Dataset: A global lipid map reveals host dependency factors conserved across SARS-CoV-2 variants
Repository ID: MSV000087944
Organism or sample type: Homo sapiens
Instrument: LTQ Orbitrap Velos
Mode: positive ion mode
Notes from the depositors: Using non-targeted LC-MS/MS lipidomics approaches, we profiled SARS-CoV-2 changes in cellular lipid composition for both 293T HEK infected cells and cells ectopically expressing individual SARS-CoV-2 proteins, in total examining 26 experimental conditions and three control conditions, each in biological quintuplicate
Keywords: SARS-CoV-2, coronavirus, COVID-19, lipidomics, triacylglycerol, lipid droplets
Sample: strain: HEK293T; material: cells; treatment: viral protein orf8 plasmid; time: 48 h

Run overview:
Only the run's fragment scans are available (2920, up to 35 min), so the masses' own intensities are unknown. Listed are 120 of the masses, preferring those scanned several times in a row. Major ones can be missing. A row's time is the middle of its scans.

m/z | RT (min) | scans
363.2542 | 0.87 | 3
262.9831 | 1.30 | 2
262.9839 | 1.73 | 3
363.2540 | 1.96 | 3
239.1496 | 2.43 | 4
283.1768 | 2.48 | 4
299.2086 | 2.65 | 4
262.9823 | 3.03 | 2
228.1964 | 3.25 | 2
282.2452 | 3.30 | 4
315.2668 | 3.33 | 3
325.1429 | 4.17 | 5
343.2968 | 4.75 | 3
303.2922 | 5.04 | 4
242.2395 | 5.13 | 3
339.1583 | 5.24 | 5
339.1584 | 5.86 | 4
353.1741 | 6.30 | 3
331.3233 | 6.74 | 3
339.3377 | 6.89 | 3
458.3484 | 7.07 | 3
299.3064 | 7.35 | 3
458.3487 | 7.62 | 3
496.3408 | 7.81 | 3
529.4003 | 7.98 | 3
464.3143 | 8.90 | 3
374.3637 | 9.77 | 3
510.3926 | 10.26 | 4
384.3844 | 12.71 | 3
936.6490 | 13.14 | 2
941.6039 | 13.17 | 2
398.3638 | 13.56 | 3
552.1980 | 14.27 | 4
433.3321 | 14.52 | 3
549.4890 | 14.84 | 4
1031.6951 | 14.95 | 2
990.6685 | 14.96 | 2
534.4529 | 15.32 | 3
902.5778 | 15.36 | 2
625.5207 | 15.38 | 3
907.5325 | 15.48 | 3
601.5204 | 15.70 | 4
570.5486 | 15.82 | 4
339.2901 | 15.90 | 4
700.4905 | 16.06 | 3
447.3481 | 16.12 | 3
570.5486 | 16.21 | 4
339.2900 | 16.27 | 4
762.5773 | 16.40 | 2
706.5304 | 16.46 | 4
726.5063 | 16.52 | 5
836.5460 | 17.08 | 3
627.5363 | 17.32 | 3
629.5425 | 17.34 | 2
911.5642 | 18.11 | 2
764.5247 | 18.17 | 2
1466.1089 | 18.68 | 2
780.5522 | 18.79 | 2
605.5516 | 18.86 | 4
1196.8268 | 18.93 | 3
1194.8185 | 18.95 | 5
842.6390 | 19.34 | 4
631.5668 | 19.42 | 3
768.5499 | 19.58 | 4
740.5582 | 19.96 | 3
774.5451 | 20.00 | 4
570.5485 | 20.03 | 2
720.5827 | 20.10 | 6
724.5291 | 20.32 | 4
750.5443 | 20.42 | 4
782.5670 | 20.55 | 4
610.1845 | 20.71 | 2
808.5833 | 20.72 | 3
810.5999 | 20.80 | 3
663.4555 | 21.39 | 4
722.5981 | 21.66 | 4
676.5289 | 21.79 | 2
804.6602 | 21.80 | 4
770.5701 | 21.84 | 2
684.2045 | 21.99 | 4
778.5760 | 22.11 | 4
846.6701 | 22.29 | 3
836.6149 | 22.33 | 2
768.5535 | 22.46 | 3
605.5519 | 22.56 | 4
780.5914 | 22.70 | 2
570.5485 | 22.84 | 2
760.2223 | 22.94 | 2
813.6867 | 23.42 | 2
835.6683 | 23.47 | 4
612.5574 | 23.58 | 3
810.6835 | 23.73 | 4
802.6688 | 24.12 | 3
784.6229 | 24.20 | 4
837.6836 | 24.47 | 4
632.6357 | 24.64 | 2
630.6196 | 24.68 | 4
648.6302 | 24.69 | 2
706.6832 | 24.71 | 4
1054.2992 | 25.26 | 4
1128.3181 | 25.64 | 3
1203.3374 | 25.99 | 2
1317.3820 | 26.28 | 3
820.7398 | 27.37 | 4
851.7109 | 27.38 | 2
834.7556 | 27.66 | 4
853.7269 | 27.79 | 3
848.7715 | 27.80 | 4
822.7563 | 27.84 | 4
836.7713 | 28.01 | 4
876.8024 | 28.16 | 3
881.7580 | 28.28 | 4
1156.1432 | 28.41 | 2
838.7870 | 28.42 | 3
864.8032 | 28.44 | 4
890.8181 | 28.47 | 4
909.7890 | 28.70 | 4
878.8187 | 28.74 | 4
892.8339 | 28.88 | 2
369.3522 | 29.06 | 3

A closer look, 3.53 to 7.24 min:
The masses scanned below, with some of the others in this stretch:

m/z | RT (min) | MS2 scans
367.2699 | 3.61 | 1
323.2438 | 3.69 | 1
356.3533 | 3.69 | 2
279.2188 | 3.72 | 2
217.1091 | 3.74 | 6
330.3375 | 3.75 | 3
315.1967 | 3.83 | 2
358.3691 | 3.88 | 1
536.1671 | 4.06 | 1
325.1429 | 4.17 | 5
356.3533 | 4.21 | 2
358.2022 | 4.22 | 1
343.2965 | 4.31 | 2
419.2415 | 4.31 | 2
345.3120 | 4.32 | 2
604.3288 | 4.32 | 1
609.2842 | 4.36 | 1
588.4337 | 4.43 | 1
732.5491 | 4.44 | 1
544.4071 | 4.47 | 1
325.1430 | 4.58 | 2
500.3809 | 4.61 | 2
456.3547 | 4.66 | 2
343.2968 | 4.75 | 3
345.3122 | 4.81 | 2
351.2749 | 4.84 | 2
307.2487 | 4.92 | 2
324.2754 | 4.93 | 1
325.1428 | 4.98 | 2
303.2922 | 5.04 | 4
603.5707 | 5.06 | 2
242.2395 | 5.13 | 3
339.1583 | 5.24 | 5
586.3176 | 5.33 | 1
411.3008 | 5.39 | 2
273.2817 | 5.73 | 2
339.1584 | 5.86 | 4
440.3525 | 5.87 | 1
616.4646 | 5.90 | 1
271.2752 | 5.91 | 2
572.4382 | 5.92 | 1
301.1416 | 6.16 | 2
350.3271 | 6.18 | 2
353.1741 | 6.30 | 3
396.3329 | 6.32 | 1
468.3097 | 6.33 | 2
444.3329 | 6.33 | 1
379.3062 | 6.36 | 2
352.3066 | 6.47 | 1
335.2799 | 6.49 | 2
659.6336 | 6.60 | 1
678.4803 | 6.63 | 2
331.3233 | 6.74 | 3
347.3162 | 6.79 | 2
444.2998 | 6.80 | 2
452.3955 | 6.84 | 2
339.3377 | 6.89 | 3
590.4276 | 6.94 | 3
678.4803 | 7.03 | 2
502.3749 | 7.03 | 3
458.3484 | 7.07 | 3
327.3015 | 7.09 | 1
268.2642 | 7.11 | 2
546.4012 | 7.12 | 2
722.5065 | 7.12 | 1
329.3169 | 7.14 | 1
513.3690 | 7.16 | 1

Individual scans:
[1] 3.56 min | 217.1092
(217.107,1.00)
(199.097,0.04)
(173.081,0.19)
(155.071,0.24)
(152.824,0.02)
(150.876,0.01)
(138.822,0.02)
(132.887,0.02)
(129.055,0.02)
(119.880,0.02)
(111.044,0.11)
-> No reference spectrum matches. No formula scored well. By mass alone: 155.071 C8H11O3+, 129.055 C6H9O3+.

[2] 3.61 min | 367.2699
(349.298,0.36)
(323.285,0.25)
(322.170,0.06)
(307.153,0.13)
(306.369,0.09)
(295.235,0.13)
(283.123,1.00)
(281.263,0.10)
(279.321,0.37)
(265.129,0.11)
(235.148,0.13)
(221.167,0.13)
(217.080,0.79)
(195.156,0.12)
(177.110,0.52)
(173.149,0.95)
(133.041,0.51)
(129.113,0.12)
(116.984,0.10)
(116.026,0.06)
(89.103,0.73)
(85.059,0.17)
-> Ion formula C18H39O7+; adduct and structure open. This scan alone may not settle the call. Some main peaks are unassigned, so the spectrum may be mixed.

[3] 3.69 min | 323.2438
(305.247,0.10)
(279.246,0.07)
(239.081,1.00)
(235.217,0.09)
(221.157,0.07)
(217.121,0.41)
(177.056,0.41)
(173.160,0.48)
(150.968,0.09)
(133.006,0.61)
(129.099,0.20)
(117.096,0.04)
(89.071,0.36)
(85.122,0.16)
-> Ion formula C16H35O6+; adduct and structure open. This scan alone may not settle the call. Some main peaks are unassigned, so the spectrum may be mixed.

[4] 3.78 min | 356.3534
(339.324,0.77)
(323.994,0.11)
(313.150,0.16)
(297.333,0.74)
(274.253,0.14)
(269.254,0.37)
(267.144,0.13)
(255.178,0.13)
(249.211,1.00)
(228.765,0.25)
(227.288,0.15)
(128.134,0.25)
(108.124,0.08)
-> Best ion formula, uncertain: C22H46NO2+. Some main peaks are unassigned, so the spectrum may be mixed.

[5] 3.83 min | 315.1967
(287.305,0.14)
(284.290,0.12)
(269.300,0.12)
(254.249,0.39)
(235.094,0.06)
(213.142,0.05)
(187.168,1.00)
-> Best ion formula, uncertain: C20H27O3+. This scan alone may not settle the call.

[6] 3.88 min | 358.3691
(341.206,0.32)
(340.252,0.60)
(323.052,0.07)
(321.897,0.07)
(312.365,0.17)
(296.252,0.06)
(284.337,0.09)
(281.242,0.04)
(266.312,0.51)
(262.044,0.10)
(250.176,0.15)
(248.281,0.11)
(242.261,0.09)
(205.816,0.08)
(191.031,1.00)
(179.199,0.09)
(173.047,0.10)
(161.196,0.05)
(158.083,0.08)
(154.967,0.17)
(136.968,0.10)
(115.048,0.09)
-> Best ion formula, uncertain: C22H48NO2+. Some main peaks are unassigned, so the spectrum may be mixed.

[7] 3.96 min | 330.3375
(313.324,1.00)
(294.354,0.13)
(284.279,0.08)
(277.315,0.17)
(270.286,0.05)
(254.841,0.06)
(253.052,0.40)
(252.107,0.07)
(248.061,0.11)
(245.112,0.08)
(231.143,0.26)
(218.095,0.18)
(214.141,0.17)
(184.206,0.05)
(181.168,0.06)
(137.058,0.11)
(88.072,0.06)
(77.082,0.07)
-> Best ion formula, uncertain: C20H44NO2+. Some main peaks are unassigned, so the spectrum may be mixed.

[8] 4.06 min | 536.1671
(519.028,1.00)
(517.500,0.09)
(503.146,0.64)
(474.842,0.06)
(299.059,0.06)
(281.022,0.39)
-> Likely siloxane background ion. This scan alone may not settle the call. Confidence 0.93.

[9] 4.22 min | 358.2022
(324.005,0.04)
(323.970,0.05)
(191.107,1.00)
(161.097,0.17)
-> Ion formula C21H28NO4+; adduct and structure open. Confidence 0.99.
Assigned peaks:
- 191.107 C12H15O2+
- 161.097 C11H13O+

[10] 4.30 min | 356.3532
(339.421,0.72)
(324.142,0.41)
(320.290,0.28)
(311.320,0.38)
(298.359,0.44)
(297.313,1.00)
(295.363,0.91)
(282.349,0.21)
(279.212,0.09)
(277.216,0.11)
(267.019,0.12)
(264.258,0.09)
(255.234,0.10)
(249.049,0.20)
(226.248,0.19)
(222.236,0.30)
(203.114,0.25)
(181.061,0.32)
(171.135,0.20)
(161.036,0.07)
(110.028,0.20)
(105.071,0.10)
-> Best ion formula, uncertain: C22H46NO2+. Some main peaks are unassigned, so the spectrum may be mixed.

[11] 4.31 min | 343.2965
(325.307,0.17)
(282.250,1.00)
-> Best ion formula, uncertain: C19H39N2O3+. Some main peaks are unassigned, so the spectrum may be mixed.

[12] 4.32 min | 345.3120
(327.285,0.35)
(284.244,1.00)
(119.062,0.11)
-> Best ion formula, uncertain: C19H41N2O3+. This scan alone may not settle the call.

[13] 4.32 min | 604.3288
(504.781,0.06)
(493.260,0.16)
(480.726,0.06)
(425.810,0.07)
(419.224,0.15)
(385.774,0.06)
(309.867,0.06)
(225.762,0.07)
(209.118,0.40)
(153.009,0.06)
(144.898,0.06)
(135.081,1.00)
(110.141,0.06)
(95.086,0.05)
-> Likely CC(C)(c1ccc(O)cc1)c1ccc(OCC(O)COc2ccc(C(C)(C)c3ccc(OCC(O)CO)cc3)cc2)cc1 (C36H42O7, [M+NH4]+). Confidence 0.73. Class: Benzene and substituted derivatives.
Assigned peaks:
- 493.260 C30H37O6+
- 419.224 C27H31O4+
- 209.118 C12H17O3+ from *C(C)(C)c1ccc(OCC(O)CO)cc1
- 135.081 C9H11O+ from *C(C)(C)c1ccc(O)cc1
- 95.086 C7H11+
Chance of each structure for C36H42O7 [M+NH4]+:
- CC(C)(c1ccc(O)cc1)c1ccc(OCC(O)COc2ccc(C(C)(C)c3ccc(OCC(O)CO)cc3)cc2)cc1: 0.73
- CC(C)(c1ccc(OCC(O)CO)cc1)c1ccc(Oc2ccc(C(C)(C)c3ccc(OCC(O)CO)cc3)cc2)cc1: 0.04
- not listed: 0.23

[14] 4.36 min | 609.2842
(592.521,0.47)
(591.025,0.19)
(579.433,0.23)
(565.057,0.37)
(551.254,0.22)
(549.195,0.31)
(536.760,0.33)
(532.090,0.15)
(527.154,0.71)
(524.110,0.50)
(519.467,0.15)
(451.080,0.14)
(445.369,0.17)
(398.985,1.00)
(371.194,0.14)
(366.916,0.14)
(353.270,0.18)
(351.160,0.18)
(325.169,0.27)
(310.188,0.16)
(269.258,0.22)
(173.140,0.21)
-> Elutes with scan 13, and the two masses fit one molecule, C36H42O7, as [M+NH4]+ there and [M+Na]+ here. The ion is then C36H42NaO7+.

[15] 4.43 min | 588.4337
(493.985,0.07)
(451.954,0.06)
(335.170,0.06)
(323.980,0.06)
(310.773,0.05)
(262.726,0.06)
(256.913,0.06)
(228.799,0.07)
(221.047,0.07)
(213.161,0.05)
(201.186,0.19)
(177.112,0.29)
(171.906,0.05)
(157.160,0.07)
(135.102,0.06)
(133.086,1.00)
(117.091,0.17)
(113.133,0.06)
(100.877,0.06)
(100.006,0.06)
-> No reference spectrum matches. No formula scored well. By mass alone: 135.102 C6H15O3+, 133.086 C6H13O3+, 117.091 C6H13O2+, 113.133 C8H17+. Commonly read as 133.086 (polyethylene glycol unit), though other structures fit.

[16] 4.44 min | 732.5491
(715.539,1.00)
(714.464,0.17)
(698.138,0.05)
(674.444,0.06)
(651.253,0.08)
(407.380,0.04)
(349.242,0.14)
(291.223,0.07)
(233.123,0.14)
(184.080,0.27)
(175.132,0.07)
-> Best ion formula, uncertain: C36H78NO13+. This scan alone may not settle the call.

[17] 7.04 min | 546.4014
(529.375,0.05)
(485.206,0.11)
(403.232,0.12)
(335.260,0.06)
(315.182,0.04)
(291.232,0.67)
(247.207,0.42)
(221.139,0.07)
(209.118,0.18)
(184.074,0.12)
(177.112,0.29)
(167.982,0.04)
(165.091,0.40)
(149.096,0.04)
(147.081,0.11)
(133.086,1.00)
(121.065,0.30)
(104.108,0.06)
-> [M+NH4]+ of C29H52O8; a weak lead is CCCCCCCCCc1ccc(OCCOCCOCCOCCOCCOCCOCCO)cc1 or something close to it. Confidence 0.51.
Assigned peaks:
- 529.375 C29H53O8+ (loss of NH3)
- 403.232 C20H35O8+
- 315.182 C16H27O6+
- 291.232 C19H31O2+
- 247.207 C17H27O+
- 209.118 C12H17O3+
- 165.091 C10H13O2+
- 149.096 C10H13O+
- 147.081 C10H11O+
- 121.065 C8H9O+
Chance of each structure for C29H52O8 [M+NH4]+:
- CCCCCCCCCc1ccc(OCCOCCOCCOCCOCCOCCOCCO)cc1: 0.21
- CCCCCCC(C)(C)c1ccc(OCCOCCOCCOCCOCCOCCOCCO)cc1: 0.17
- not listed: 0.62

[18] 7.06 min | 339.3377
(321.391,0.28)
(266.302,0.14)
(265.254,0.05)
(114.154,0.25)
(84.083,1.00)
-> Best ion formula, uncertain: C21H43N2O+. This scan alone may not settle the call. Some main peaks are unassigned, so the spectrum may be mixed.

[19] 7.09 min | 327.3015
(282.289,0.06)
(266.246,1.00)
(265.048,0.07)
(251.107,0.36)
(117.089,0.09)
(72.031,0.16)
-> Best ion formula, uncertain: C19H39N2O2+. This scan alone may not settle the call.

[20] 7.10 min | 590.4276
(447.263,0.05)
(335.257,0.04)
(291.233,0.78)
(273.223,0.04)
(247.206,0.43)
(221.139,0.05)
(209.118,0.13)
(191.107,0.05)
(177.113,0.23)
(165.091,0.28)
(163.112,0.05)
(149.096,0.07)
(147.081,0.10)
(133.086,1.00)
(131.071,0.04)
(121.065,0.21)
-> [M+NH4]+ of C31H56O9; a weak lead is CCCCCCCCCc1ccc(OCCOCCOCCOCCOCCOCCOCCOCCO)cc1 or something close to it. Confidence 0.52.
Assigned peaks:
- 291.233 C19H31O2+
- 247.206 C17H27O+
- 209.118 C12H17O3+
- 191.107 C12H15O2+
- 165.091 C10H13O2+
- 163.112 C11H15O+
- 149.096 C10H13O+
- 147.081 C10H11O+
- 131.071 C6H11O3+
- 121.065 C8H9O+
Chance of each structure for C31H56O9 [M+NH4]+:
- CCCCCCCCCc1ccc(OCCOCCOCCOCCOCCOCCOCCOCCO)cc1: 0.32
- CCCCCCC(C)(C)c1ccc(OCCOCCOCCOCCOCCOCCOCCOCCO)cc1: 0.06
- CCC(C)CCC(CC)c1ccc(OCCOCCOCCOCCOCCOCCOCCOCCO)cc1: 0.04
- CCCCC(CCCC)c1ccc(OCCOCCOCCOCCOCCOCCOCCOCCO)cc1: 0.04
- CCCCCC(C)(CC)c1ccc(OCCOCCOCCOCCOCCOCCOCCOCCO)cc1: 0.03
- not listed: 0.51

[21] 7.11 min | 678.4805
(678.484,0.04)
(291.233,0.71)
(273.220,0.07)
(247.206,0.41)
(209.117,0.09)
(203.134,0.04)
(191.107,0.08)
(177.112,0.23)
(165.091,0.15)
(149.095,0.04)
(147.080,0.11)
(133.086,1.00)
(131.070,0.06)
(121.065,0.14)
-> [M+NH4]+ of C35H64O11; a weak lead is CCCCCCCCCc1ccc(OCCOCCOCCOCCOCCOCCOCCOCCOCCOCCO)cc1 or something close to it. Confidence 0.52. Class: Phenol ethers.
Assigned peaks:
- 678.484 precursor
- 291.233 C19H31O2+
- 247.206 C17H27O+
- 209.117 C12H17O3+
- 191.107 C12H15O2+
- 177.112 C8H17O4+
- 165.091 C10H13O2+
- 147.080 C10H11O+
- 133.086 C6H13O3+
- 121.065 C8H9O+
Chance of each structure for C35H64O11 [M+NH4]+:
- CCCCCCCCCc1ccc(OCCOCCOCCOCCOCCOCCOCCOCCOCCOCCO)cc1: 0.34
- CC(C)CC(C)CC(C)c1ccc(OCCOCCOCCOCCOCCOCCOCCOCCOCCOCCO)cc1: 0.06
- CCC(C)CCC(CC)c1ccc(OCCOCCOCCOCCOCCOCCOCCOCCOCCOCCO)cc1: 0.06
- CCCCCCC(C)(C)c1ccc(OCCOCCOCCOCCOCCOCCOCCOCCOCCOCCO)cc1: 0.04
- CC(C)CCCCCCc1ccc(OCCOCCOCCOCCOCCOCCOCCOCCOCCOCCO)cc1: 0.03
- not listed: 0.47

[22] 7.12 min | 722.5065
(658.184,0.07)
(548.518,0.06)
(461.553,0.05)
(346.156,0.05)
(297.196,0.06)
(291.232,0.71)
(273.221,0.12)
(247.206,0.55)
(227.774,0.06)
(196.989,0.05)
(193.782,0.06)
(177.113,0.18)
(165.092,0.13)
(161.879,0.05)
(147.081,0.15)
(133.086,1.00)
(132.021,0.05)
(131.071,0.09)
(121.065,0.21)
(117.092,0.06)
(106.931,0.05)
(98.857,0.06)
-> [M+NH4]+ of C37H68O12; a weak lead is CCCCCCCCCc1ccc(OCCOCCOCCOCCOCCOCCOCCOCCOCCOCCOCCO)cc1 or something close to it. Confidence 0.52.
Assigned peaks:
- 291.232 C19H31O2+
- 273.221 C19H29O+
- 247.206 C17H27O+
- 177.113 C8H17O4+
- 165.092 C10H13O2+
- 147.081 C10H11O+
- 133.086 C6H13O3+
- 131.071 C6H11O3+
- 121.065 C8H9O+
Chance of each structure for C37H68O12 [M+NH4]+:
- CCCCCCCCCc1ccc(OCCOCCOCCOCCOCCOCCOCCOCCOCCOCCOCCO)cc1: 0.39
- CCCCCCC(C)(C)c1ccc(OCCOCCOCCOCCOCCOCCOCCOCCOCCOCCOCCO)cc1: 0.05
- CCC(C)CCC(CC)c1ccc(OCCOCCOCCOCCOCCOCCOCCOCCOCCOCCOCCO)cc1: 0.05
- CCCCCC(C)(CC)c1ccc(OCCOCCOCCOCCOCCOCCOCCOCCOCCOCCOCCO)cc1: 0.04
- not listed: 0.47

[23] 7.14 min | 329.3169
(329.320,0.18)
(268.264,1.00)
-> Ion formula C19H41N2O2+; adduct and structure open. This scan alone may not settle the call. Confidence 0.96.
Assigned peaks:
- 329.320 precursor
- 268.264 C17H34NO+ (loss of C2H7NO)
Chance of each structure for C19H40N2O2 [M+H]+:
- N,N-dimethyl-3-(tetradecanoylamino)propan-1-amine oxide, CCCCCCCCCCCCCC(=O)NCCC[N+](C)(C)[O-]: 0.25
- N-[2-(2-hydroxyethylamino)ethyl]pentadecanamide, CCCCCCCCCCCCCCC(=O)NCCNCCO: 0.03
- not listed: 0.72

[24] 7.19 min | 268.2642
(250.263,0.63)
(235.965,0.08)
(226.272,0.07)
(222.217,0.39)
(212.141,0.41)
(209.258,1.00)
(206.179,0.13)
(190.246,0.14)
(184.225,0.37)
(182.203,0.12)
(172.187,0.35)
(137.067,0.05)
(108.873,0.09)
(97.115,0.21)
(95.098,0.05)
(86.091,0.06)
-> Best ion formula, uncertain: C17H34NO+. This scan alone may not settle the call. Some main peaks are unassigned, so the spectrum may be mixed.

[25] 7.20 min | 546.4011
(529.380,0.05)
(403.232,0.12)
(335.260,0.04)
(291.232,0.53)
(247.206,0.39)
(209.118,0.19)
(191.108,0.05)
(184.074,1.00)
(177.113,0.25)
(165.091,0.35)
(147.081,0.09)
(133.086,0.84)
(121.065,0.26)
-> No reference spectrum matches. No formula scored well. By mass alone: 133.086 C6H13O3+, 121.065 C8H9O+. Commonly read as 133.086 (polyethylene glycol unit), though other structures fit.

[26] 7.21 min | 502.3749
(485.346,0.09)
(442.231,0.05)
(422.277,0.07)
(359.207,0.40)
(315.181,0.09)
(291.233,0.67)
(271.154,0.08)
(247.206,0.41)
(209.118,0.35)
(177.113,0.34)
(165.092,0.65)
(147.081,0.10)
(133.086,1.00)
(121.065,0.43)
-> [M+NH4]+ of C27H48O7; a weak lead is CCCCCCCCCc1ccc(OCCOCCOCCOCCOCCOCCO)cc1 or something close to it. Confidence 0.51.
Assigned peaks:
- 485.346 C27H49O7+ (loss of NH3)
- 359.207 C18H31O7+
- 315.181 C16H27O6+
- 271.154 C14H23O5+
- 247.206 C17H27O+
- 209.118 C12H17O3+
- 165.092 C10H13O2+
- 147.081 C10H11O+
- 121.065 C8H9O+
Chance of each structure for C27H48O7 [M+NH4]+:
- CCCCCCCCCc1ccc(OCCOCCOCCOCCOCCOCCO)cc1: 0.37
- CCCCCCC(C)(C)c1ccc(OCCOCCOCCOCCOCCOCCO)cc1: 0.29
- CCC(C)CCC(CC)c1ccc(OCCOCCOCCOCCOCCOCCO)cc1: 0.04
- not listed: 0.30

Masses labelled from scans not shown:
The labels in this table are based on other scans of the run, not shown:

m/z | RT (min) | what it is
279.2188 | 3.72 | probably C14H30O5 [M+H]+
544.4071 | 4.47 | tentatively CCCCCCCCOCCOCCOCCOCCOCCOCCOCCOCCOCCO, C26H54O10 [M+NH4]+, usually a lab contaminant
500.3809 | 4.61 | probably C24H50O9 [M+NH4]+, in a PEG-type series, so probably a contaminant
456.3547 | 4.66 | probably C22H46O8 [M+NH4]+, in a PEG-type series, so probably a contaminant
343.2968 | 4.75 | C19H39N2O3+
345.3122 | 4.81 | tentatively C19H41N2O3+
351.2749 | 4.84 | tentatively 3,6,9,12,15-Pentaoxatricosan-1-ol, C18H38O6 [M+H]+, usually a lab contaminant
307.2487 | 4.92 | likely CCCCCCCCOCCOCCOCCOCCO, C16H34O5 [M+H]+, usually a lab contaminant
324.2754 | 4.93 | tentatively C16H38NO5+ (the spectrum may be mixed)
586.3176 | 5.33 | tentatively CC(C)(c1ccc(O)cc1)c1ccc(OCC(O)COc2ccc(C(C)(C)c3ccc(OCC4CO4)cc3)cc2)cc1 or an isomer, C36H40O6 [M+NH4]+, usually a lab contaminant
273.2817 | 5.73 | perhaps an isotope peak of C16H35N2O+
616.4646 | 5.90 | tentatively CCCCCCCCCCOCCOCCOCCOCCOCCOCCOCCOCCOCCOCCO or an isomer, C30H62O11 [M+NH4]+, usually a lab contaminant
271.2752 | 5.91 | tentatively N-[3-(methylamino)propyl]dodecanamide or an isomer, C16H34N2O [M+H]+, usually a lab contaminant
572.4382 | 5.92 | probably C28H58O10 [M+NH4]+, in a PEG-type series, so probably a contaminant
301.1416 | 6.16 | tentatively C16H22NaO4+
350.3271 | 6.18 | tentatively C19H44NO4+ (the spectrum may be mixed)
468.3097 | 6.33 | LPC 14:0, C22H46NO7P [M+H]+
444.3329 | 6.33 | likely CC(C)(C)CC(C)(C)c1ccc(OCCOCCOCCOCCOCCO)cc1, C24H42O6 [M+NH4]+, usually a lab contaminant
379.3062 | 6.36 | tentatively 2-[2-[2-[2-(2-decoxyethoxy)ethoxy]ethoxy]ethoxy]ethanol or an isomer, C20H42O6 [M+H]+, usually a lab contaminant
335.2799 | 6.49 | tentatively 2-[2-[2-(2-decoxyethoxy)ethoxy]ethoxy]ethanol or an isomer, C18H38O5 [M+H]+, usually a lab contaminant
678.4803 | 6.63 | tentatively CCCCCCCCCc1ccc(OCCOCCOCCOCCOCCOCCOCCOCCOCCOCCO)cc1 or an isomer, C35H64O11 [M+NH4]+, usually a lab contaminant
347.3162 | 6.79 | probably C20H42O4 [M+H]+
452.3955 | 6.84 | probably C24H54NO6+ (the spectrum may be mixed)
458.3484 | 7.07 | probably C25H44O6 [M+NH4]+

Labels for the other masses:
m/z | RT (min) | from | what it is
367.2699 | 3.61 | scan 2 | probably C18H39O7+ (the spectrum may be mixed)
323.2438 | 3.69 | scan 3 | probably C16H35O6+ (the spectrum may be mixed)
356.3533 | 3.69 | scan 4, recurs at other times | tentatively C22H46NO2+ (the spectrum may be mixed) (perhaps background, or a peak's tail)
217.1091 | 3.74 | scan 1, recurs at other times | not assigned (perhaps background, or a peak's tail)
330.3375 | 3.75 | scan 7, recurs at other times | tentatively C20H44NO2+ (the spectrum may be mixed) (perhaps background, or a peak's tail)
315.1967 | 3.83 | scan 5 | tentatively C20H27O3+
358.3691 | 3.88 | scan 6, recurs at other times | tentatively C22H48NO2+ (the spectrum may be mixed) (perhaps background, or a peak's tail)
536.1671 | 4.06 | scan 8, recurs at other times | probably a siloxane background ion (perhaps background, or a peak's tail)
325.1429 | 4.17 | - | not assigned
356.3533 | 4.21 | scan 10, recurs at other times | tentatively C22H46NO2+ (the spectrum may be mixed) (perhaps background, or a peak's tail)
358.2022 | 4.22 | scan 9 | C21H28NO4+
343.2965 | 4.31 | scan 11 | tentatively C19H39N2O3+ (the spectrum may be mixed)
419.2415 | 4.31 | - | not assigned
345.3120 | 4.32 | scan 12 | tentatively C19H41N2O3+
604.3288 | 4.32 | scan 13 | likely CC(C)(c1ccc(O)cc1)c1ccc(OCC(O)COc2ccc(C(C)(C)c3ccc(OCC(O)CO)cc3)cc2)cc1, C36H42O7 [M+NH4]+, usually a lab contaminant
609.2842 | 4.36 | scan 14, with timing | probably [M+Na]+ of the molecule that gives 604.3288 (C36H42O7), usually a lab contaminant
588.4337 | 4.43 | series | probably an ethoxylated polymer, in a series 44.026 Da apart in neutral mass
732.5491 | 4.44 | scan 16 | tentatively C36H78NO13+
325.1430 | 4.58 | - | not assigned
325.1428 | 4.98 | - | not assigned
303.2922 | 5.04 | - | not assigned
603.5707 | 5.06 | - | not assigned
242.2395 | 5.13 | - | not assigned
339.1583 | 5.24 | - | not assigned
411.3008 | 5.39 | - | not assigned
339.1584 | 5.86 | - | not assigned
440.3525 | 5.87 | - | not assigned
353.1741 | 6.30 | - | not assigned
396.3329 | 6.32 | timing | probably [M+NH4]+ of the molecule that gives 379.3062 (C20H42O6), usually a lab contaminant
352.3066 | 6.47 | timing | probably [M+NH4]+ of the molecule that gives 335.2799 (C18H38O5), usually a lab contaminant
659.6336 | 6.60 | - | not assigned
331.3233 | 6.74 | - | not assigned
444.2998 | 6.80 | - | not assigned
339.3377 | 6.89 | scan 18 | tentatively C21H43N2O+ (the spectrum may be mixed)
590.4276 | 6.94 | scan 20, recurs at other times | tentatively CCCCCCCCCc1ccc(OCCOCCOCCOCCOCCOCCOCCOCCO)cc1 or an isomer, C31H56O9 [M+NH4]+, usually a lab contaminant (perhaps background, or a peak's tail)
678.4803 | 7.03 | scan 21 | tentatively CCCCCCCCCc1ccc(OCCOCCOCCOCCOCCOCCOCCOCCOCCOCCO)cc1 or an isomer, C35H64O11 [M+NH4]+, usually a lab contaminant
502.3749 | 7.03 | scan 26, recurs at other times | tentatively CCCCCCCCCc1ccc(OCCOCCOCCOCCOCCOCCO)cc1 or an isomer, C27H48O7 [M+NH4]+, usually a lab contaminant (perhaps background, or a peak's tail)
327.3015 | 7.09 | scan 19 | tentatively C19H39N2O2+
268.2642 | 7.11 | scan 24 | tentatively C17H34NO+ (the spectrum may be mixed)
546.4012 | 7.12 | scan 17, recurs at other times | tentatively CCCCCCCCCc1ccc(OCCOCCOCCOCCOCCOCCOCCO)cc1 or an isomer, C29H52O8 [M+NH4]+, usually a lab contaminant (perhaps background, or a peak's tail)
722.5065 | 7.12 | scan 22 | tentatively CCCCCCCCCc1ccc(OCCOCCOCCOCCOCCOCCOCCOCCOCCOCCOCCO)cc1 or an isomer, C37H68O12 [M+NH4]+, usually a lab contaminant
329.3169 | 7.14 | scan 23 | probably C19H41N2O2+
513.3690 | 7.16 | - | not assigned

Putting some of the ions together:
- At 4.32 min, 2 masses probably come from one molecule, likely CC(C)(c1ccc(O)cc1)c1ccc(OCC(O)COc2ccc(C(C)(C)c3ccc(OCC(O)CO)cc3)cc2)cc1 (C36H42O7), usually a lab contaminant: 604.3288 [M+NH4]+ and 609.2842 [M+Na]+.
- At 6.36 min, 2 masses probably come from one molecule, tentatively 2-[2-[2-[2-(2-decoxyethoxy)ethoxy]ethoxy]ethoxy]ethanol or an isomer (C20H42O6), usually a lab contaminant: 379.3062 [M+H]+ and 396.3329 [M+NH4]+.
- At 6.49 min, 2 masses probably come from one molecule, tentatively 2-[2-[2-(2-decoxyethoxy)ethoxy]ethoxy]ethanol or an isomer (C18H38O5), usually a lab contaminant: 335.2799 [M+H]+ and 352.3066 [M+NH4]+.